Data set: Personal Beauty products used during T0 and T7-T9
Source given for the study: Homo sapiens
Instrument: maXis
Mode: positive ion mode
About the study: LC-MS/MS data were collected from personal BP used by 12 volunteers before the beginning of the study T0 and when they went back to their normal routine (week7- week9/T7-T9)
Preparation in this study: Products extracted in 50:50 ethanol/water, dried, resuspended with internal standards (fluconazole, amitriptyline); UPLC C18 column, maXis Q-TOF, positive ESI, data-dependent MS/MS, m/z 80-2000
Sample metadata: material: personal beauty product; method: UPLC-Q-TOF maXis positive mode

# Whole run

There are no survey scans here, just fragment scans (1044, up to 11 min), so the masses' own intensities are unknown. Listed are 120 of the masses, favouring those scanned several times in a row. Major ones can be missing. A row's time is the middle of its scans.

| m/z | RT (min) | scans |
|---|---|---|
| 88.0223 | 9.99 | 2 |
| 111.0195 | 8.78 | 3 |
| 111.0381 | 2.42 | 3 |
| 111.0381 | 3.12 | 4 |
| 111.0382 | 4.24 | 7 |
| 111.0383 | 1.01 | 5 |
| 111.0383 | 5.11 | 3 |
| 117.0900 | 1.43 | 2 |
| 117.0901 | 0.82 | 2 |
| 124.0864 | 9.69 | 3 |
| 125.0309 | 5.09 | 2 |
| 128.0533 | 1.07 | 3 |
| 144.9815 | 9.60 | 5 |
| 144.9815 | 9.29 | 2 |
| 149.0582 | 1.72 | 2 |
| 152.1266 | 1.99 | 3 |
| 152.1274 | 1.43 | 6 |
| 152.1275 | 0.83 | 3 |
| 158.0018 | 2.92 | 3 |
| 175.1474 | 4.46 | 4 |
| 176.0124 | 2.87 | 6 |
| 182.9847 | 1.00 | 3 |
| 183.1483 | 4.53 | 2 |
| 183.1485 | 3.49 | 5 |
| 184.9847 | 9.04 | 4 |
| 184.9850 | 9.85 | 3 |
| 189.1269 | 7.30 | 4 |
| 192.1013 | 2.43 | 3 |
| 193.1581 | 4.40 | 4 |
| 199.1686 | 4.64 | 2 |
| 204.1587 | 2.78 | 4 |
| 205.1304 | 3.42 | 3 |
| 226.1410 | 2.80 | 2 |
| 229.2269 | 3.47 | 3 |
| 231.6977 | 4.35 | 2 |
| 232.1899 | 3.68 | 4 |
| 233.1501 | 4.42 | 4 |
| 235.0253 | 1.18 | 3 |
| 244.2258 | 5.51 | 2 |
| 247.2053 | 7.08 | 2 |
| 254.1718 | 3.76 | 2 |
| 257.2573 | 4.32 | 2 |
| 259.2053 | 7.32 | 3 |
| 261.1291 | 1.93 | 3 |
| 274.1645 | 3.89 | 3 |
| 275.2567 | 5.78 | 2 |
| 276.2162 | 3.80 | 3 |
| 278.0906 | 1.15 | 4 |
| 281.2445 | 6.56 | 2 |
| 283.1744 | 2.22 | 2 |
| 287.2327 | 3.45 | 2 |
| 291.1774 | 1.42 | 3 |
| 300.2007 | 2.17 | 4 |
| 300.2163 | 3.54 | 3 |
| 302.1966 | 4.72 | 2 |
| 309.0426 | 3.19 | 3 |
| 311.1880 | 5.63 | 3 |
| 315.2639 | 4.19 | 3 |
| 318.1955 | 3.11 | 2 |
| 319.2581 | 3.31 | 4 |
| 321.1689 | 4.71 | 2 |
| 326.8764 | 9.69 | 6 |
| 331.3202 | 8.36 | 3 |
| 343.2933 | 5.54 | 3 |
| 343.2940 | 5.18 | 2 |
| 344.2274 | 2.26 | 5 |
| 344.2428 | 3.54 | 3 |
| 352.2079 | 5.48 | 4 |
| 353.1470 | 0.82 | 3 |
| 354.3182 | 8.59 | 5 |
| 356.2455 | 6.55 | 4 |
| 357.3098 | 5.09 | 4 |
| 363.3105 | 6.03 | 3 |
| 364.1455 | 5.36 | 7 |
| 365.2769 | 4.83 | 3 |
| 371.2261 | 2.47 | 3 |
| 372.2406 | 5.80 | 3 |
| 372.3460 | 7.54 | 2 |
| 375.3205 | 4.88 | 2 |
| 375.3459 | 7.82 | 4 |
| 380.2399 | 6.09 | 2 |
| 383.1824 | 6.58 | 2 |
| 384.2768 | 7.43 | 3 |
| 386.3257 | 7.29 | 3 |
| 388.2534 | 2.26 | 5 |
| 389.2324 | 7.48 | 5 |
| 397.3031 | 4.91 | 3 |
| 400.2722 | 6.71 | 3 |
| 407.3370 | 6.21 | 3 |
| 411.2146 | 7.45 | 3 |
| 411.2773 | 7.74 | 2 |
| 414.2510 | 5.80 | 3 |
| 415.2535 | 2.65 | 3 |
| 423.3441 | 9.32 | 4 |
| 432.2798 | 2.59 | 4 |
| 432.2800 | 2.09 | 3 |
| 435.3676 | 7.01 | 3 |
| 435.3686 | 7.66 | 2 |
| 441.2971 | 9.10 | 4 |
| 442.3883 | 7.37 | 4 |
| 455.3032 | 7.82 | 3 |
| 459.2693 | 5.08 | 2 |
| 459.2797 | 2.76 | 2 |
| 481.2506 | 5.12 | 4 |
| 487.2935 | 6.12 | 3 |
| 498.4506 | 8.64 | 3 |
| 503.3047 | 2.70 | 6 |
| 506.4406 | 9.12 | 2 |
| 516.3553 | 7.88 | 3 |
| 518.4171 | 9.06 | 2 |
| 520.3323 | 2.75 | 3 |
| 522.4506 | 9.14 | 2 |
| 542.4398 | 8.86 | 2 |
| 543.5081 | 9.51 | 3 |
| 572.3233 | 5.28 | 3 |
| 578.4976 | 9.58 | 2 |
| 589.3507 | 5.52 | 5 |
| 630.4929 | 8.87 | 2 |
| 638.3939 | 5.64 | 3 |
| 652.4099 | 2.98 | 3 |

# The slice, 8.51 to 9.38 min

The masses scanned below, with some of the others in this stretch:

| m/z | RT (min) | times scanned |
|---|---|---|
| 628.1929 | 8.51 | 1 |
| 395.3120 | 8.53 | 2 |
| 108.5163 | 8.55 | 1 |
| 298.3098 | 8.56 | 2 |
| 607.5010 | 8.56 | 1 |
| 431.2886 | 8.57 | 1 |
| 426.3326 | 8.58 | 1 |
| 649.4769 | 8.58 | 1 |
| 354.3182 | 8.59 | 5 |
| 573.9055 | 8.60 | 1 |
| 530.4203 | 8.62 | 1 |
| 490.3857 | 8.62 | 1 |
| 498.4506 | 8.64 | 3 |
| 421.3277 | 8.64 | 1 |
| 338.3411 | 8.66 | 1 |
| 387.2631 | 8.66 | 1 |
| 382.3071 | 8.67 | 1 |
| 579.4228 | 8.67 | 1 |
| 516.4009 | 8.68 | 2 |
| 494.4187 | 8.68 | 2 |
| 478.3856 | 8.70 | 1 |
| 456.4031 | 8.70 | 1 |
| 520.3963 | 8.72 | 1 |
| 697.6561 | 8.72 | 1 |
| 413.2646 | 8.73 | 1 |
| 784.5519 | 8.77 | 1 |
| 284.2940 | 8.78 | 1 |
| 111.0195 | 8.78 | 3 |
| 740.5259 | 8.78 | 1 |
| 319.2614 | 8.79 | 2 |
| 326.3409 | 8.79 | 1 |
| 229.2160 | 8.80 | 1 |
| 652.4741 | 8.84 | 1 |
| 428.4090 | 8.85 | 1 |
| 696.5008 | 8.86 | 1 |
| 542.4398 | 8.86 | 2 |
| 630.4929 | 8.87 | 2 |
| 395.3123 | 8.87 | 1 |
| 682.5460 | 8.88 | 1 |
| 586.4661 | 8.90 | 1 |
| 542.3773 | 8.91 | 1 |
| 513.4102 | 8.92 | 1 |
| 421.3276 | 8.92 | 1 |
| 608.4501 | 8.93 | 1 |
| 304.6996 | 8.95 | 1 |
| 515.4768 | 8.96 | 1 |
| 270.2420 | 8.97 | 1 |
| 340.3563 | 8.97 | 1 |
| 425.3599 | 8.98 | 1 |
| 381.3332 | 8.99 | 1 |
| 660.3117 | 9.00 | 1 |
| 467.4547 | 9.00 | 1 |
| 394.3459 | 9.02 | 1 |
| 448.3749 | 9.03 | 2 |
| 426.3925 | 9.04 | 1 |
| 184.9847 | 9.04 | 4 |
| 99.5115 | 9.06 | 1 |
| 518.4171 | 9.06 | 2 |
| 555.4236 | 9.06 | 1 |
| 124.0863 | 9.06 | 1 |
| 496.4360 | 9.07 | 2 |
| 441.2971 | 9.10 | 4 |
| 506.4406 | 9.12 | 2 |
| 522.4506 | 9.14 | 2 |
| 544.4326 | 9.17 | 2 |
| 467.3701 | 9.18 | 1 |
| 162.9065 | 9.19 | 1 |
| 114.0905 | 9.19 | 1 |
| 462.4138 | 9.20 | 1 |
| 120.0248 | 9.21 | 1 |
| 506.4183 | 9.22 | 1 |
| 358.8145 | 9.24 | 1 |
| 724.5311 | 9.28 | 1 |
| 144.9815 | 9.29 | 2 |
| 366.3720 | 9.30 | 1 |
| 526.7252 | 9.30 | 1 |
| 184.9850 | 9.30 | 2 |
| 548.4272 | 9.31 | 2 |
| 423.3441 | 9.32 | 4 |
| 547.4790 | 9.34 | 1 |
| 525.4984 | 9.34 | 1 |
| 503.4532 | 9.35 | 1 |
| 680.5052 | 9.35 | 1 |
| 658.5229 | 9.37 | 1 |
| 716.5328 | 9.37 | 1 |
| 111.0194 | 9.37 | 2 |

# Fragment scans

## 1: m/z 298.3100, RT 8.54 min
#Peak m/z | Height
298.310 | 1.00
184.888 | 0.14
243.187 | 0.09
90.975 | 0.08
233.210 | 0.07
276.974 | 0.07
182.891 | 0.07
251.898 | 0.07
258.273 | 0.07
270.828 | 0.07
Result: Ion formula probably C19H40NO+.

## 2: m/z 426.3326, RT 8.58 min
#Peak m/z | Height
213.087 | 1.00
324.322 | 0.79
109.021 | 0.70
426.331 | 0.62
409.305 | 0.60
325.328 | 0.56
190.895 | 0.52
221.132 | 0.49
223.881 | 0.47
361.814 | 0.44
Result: Losses from the precursor: NH3 to 409.305.

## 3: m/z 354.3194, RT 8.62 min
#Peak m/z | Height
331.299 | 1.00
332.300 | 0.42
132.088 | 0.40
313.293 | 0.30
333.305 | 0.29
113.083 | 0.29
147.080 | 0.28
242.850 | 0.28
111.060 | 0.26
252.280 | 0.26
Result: No annotation.

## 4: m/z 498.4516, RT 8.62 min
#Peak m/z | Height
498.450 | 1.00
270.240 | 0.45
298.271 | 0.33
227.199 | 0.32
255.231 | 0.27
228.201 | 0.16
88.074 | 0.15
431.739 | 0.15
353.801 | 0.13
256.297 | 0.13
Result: Ion formula probably C30H60NO4+. Much of the strong signal is not assigned to this ion.

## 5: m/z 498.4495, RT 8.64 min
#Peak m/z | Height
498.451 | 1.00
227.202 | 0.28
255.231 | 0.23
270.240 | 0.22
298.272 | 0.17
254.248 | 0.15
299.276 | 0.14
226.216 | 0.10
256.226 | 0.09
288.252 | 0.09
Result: Ion formula probably C30H60NO4+.

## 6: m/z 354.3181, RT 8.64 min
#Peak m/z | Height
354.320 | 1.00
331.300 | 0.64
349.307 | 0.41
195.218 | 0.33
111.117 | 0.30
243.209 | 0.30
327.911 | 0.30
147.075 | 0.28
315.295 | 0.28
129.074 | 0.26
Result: Small ions: 147.075 C5H11N2O3+, 111.117 C8H15+.

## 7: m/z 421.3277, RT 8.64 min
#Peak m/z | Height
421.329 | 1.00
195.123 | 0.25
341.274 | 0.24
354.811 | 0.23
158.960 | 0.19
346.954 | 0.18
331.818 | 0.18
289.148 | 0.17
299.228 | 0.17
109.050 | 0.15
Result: Ion formula probably C24H46NaO4+. Another ion of the same compound would help confirm this. Much of the strong signal is not assigned to this ion.

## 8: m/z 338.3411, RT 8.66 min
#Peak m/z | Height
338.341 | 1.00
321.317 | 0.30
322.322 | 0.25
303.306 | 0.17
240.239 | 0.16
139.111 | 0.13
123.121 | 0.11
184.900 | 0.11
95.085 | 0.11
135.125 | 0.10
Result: Probably FA 22:1 amide, C22H43NO, as [M+H]+.

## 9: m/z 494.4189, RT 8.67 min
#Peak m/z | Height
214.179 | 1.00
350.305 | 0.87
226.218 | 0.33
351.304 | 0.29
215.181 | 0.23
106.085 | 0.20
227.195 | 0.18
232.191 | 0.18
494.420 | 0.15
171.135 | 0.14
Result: Small ions: 106.085 C4H12NO2+.

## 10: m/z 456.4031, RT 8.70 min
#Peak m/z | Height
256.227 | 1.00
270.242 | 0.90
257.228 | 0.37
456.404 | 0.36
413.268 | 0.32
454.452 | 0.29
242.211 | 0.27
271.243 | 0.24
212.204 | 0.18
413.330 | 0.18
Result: Formula candidates: C27H54NO4+, score 0.10.

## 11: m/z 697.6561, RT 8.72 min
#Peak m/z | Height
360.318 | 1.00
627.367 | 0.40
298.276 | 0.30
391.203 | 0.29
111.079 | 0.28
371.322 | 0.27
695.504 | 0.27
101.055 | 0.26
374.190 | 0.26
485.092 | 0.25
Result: Comes out with scan 8, and together they fit one molecule, C22H43NO, as [M+H]+ there and [2M+Na]+ here. So this ion is probably C44H86N2NaO2+.

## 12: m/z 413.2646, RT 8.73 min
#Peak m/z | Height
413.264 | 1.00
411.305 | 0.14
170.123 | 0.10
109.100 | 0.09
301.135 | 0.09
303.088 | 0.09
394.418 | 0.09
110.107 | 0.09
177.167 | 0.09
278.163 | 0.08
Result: Composition C24H38NaO4+; not identified further. A better scan would help confirm this.

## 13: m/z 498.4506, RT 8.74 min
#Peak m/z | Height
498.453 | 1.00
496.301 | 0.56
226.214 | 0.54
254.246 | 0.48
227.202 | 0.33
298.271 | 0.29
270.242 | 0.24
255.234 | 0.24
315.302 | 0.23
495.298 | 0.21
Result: Ion formula probably C30H60NO4+. A better scan would help confirm this.

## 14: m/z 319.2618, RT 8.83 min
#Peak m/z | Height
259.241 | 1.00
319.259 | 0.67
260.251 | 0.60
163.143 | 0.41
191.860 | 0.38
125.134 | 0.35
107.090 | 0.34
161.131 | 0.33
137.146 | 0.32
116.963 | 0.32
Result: Losses from the precursor: C2H4O2 to 259.241. Small ions: 125.134 C9H17+.

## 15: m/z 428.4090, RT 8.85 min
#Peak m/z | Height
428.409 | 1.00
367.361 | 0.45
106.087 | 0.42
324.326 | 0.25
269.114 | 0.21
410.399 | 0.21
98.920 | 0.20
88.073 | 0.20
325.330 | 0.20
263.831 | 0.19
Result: Ion formula probably C26H54NO3+. Much of the strong signal is not assigned to this ion.

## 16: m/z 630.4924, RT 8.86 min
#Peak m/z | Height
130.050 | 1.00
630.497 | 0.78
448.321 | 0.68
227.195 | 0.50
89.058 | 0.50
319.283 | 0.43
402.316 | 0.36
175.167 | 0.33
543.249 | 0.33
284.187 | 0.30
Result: Small ions: 130.050 C5H8NO3+.

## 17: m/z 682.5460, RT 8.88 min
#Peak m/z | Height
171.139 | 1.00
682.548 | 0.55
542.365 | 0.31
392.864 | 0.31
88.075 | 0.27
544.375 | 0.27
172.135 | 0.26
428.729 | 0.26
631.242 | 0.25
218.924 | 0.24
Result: Small ions: 172.135 C9H18NO2+, 88.075 C4H10NO+.

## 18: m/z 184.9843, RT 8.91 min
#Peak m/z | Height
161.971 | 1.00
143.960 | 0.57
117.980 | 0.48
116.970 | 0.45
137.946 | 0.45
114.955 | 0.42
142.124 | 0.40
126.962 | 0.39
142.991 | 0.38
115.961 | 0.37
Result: Reads as inorganic or metal-containing ion. A better scan would help confirm this.

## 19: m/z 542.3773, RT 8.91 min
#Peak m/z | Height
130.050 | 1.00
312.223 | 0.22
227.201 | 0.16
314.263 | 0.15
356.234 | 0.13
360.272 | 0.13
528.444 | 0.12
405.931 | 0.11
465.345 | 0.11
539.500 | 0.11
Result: Small ions: 130.050 C5H8NO3+.

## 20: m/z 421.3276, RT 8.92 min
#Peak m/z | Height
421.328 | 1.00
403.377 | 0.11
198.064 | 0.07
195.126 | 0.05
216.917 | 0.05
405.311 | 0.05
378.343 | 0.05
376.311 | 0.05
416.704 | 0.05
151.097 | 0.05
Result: Ion formula probably C24H46NaO4+. Another ion of the same compound would help confirm this.

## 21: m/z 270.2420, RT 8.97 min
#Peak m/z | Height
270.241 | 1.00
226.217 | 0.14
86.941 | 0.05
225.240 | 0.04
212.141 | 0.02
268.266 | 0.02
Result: Ion C16H32NO2+, likely [M+H]+ of C16H31NO2; structure open.
Assigned peaks:
  m/z 226.217 C14H28NO+ (C2H4O lost)
  m/z 270.241 precursor

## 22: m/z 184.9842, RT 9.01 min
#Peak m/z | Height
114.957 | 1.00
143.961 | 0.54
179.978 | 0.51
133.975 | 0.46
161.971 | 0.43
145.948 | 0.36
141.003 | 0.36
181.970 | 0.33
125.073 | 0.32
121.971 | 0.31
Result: Reads as inorganic or metal-containing ion. A better scan would help confirm this.

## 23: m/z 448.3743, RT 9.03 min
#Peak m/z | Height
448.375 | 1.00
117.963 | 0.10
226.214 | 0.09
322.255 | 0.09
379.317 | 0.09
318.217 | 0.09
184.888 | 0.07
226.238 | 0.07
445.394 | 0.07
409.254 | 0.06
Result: Ion formula probably C26H51NNaO3+. Another ion of the same compound would help confirm this.

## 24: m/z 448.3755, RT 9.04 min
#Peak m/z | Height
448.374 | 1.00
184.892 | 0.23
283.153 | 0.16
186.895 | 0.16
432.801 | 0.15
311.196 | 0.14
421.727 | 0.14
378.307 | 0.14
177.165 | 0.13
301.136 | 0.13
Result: Composition C26H51NNaO3+; not identified further. Another ion of the same compound would help confirm this.

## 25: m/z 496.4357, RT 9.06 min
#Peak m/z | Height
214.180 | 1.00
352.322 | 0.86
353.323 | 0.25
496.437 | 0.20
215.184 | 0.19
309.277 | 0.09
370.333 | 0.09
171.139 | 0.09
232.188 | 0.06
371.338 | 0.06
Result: Ion formula probably C30H58NO4+.
Assigned peaks:
  m/z 171.139 C10H19O2+
  m/z 214.180 C12H24NO2+
  m/z 309.277 C20H37O2+ (C10H21NO2 lost)
  m/z 352.322 C22H42NO2+ (C8H16O2 lost)
  m/z 370.333 C22H44NO3+ (C8H14O lost)
  m/z 496.437 precursor

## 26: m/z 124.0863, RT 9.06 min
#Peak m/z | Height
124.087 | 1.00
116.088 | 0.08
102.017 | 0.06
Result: Ion formula probably C6H10N3+. A better scan would help confirm this.

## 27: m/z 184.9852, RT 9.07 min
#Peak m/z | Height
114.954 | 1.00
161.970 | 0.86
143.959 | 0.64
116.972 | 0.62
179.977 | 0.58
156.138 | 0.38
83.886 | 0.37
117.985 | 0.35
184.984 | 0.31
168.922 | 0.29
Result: Reads as inorganic or metal-containing ion. A better scan would help confirm this.

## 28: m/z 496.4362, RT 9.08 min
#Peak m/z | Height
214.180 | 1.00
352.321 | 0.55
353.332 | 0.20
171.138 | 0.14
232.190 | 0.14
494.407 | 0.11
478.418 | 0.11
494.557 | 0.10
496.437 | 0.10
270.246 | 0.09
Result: Ion formula probably C30H58NO4+.
Possible structures for C30H57NO4 [M+H]+ (probability):
  CCCCCCCCC=CCCCCCCCC(=O)OC(CNC(=O)CCCCCCC)COC: 0.14
  other: 0.86
Assigned peaks:
  m/z 171.138 C10H19O2+
  m/z 214.180 C12H24NO2+
  m/z 232.190 C12H26NO3+
  m/z 352.321 C22H42NO2+ (C8H16O2 lost)
  m/z 496.437 precursor

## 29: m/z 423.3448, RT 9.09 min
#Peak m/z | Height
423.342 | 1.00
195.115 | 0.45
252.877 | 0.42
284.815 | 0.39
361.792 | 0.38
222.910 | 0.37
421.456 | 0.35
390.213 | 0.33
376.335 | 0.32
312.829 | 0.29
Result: Ion formula probably C24H48NaO4+. Another ion of the same compound would help confirm this. Much of the strong signal is not assigned to this ion.

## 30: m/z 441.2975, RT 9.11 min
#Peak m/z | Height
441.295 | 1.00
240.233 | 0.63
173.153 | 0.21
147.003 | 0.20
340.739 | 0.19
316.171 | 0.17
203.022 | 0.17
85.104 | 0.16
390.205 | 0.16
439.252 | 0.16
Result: Composition C26H42NaO4+; not identified further. Another ion of the same compound would help confirm this. Much of the strong signal is not assigned to this ion.

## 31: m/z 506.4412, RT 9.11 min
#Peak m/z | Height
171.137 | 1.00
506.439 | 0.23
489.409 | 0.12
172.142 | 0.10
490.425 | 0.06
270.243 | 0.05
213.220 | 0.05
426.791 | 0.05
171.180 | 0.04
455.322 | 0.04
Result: Ion formula probably C28H60NO6+.
Assigned peaks:
  m/z 171.137 C10H19O2+
  m/z 213.220 C14H29O+
  m/z 270.243 C16H32NO2+
  m/z 506.439 precursor

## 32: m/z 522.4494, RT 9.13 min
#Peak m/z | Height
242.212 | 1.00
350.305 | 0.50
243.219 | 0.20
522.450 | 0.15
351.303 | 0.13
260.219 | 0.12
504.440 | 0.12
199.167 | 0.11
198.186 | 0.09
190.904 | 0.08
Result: Formula candidates: C32H60NO4+, score 0.79. If right, neutral C32H59NO4, [M+H]+. Assuming C32H60NO4+: assigned product ions: 504.440 C32H58NO3+, 350.305 C22H40NO2+, 242.212 C14H28NO2+, 199.167 C12H23O2+, 198.186 C12H24NO+. Losses from the precursor: H2O to 504.440.

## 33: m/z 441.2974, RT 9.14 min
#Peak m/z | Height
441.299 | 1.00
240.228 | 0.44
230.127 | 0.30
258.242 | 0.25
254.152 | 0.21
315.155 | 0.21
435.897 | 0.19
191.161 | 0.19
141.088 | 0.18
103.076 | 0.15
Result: Composition C26H42NaO4+; not identified further. Another ion of the same compound would help confirm this. Much of the strong signal is not assigned to this ion.

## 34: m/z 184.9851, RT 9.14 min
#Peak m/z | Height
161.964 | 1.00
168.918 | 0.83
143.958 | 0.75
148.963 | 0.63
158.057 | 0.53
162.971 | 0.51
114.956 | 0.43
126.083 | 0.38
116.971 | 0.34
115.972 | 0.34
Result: Reads as inorganic or metal-containing ion. A better scan would help confirm this.

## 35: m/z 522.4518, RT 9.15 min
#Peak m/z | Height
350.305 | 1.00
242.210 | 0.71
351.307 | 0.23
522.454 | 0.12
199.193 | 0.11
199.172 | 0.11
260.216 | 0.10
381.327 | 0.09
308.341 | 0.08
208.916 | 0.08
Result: Ion formula probably C32H60NO4+.
Assigned peaks:
  m/z 242.210 C14H28NO2+
  m/z 350.305 C22H40NO2+ (C10H20O2 lost)
  m/z 522.454 precursor

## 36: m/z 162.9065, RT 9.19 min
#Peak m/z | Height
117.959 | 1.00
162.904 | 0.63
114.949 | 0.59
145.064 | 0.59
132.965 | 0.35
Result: Reads as inorganic or metal-containing ion. A better scan would help confirm this.

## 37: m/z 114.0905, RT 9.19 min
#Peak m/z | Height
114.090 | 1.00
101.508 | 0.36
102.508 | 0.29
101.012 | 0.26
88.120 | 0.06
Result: Composition C6H12NO+; not identified further. A better scan would help confirm this.

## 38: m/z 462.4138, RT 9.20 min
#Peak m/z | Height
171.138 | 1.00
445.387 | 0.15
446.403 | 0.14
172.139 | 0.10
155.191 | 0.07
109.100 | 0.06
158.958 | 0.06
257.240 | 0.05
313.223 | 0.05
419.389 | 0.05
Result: Formula candidates: C26H56NO5+, score 0.31. Losses from the precursor: NH3 to 445.387.

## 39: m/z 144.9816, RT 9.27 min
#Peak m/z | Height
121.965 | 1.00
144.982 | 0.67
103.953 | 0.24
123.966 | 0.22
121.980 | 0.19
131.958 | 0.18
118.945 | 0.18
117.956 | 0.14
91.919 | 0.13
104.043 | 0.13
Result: Likely iron adduct ion: FeC3H7NO2+. A better scan would help confirm this.

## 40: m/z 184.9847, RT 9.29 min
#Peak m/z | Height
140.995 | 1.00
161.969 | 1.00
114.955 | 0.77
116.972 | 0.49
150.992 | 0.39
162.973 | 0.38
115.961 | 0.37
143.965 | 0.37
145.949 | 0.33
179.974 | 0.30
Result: Reads as inorganic or metal-containing ion. A better scan would help confirm this.

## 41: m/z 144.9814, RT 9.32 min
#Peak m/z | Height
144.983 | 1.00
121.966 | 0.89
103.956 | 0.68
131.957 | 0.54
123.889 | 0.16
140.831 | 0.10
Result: Ion formula probably C2H7ClO3P+. Much of the strong signal is not assigned to this ion.

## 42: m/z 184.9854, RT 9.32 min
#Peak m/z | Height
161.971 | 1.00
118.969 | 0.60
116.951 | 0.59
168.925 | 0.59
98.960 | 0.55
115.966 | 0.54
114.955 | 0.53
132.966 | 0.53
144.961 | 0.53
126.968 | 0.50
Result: Reads as inorganic or metal-containing ion. A better scan would help confirm this.

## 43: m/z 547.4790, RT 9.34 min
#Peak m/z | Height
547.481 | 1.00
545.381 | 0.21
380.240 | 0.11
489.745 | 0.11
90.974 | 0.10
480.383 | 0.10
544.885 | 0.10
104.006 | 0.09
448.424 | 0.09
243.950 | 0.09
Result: Ion formula probably C32H64N2NaO3+. Another ion of the same compound would help confirm this.

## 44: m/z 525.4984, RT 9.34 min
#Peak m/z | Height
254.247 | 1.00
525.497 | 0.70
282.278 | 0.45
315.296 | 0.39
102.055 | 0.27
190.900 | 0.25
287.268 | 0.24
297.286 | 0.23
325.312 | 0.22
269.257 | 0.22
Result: Ion formula probably C32H65N2O3+. A better scan would help confirm this.

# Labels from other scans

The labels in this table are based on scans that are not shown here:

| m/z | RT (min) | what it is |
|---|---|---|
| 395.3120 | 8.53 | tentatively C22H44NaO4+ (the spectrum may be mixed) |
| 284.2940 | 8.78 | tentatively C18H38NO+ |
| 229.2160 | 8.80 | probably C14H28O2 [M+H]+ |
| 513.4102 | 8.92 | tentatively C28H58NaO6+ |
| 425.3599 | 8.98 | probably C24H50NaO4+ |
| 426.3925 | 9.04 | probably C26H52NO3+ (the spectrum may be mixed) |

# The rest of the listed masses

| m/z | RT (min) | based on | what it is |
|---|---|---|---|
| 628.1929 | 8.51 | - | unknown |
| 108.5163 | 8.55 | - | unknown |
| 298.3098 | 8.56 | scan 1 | tentatively C19H40NO+ |
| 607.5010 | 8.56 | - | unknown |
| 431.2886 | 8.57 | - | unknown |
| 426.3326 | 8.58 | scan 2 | unknown |
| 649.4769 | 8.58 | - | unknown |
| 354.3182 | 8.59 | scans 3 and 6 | unknown |
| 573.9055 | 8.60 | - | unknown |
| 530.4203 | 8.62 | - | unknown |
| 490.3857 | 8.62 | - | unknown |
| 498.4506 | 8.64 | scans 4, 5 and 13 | tentatively C30H60NO4+ (the spectrum may be mixed) |
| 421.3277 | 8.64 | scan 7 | tentatively C24H46NaO4+ (the spectrum may be mixed) |
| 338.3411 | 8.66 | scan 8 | likely FA 22:1 amide, C22H43NO [M+H]+, usually a lab contaminant |
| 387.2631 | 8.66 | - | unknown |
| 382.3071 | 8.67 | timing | probably [M+2Na-H]+ of the molecule that gives 338.3411 (likely FA 22:1 amide), usually a lab contaminant |
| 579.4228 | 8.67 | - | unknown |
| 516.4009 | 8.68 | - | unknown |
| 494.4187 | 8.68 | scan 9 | unknown |
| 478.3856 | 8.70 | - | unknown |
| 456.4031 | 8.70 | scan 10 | unknown |
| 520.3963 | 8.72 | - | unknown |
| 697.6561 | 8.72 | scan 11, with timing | probably [2M+Na]+ of the molecule that gives 338.3411 (likely FA 22:1 amide), usually a lab contaminant |
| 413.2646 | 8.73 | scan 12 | probably C24H38NaO4+ |
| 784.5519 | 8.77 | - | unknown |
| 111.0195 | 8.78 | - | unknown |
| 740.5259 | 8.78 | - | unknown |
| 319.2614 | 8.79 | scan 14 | unknown |
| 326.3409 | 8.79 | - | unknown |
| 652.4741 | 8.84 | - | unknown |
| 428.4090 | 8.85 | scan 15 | tentatively C26H54NO3+ (the spectrum may be mixed) |
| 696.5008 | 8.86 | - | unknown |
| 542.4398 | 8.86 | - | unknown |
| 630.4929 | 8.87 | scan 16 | unknown |
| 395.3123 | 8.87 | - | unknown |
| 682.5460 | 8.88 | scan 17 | unknown |
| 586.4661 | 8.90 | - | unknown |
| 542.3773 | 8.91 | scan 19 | unknown |
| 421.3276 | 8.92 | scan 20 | tentatively C24H46NaO4+ |
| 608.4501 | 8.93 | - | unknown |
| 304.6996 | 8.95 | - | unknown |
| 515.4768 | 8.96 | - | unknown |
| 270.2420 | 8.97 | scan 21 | probably C16H31NO2 [M+H]+ |
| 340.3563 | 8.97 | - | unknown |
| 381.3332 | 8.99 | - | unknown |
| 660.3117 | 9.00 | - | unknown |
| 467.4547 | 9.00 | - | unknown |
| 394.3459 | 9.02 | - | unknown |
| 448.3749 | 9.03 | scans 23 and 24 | tentatively C26H51NNaO3+ |
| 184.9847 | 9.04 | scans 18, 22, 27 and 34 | probably an inorganic or metal-containing ion |
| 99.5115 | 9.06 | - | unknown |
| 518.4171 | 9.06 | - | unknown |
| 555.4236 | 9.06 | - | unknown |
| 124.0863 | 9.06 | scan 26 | tentatively C6H10N3+ |
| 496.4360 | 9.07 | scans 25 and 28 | tentatively C30H58NO4+ |
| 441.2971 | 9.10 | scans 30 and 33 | probably C26H42NaO4+ (the spectrum may be mixed) |
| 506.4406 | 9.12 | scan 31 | tentatively C28H60NO6+ |
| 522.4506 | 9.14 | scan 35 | tentatively C32H60NO4+ |
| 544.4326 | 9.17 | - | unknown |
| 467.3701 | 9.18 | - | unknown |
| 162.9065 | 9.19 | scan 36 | probably an inorganic or metal-containing ion |
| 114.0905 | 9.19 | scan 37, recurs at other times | probably C6H12NO+ (perhaps background, or a peak's tail) |
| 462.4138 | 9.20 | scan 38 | unknown |
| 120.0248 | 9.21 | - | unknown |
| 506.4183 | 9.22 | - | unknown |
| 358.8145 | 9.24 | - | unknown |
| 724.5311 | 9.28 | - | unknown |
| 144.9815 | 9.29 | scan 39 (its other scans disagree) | probably an iron adduct ion |
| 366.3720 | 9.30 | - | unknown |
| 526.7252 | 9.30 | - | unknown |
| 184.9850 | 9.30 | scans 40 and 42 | probably an inorganic or metal-containing ion |
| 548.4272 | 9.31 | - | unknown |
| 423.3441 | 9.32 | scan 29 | tentatively C24H48NaO4+ (the spectrum may be mixed) |
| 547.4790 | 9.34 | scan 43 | tentatively C32H64N2NaO3+ |
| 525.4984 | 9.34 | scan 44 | tentatively C32H65N2O3+ |
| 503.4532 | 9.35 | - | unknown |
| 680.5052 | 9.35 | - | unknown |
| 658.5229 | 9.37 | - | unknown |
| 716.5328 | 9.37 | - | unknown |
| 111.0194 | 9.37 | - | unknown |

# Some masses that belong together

- At 8.66 min, 3 masses probably come from one molecule, likely FA 22:1 amide (C22H43NO), usually a lab contaminant: 338.3411 [M+H]+, 382.3071 [M+2Na-H]+ and 697.6561 [2M+Na]+.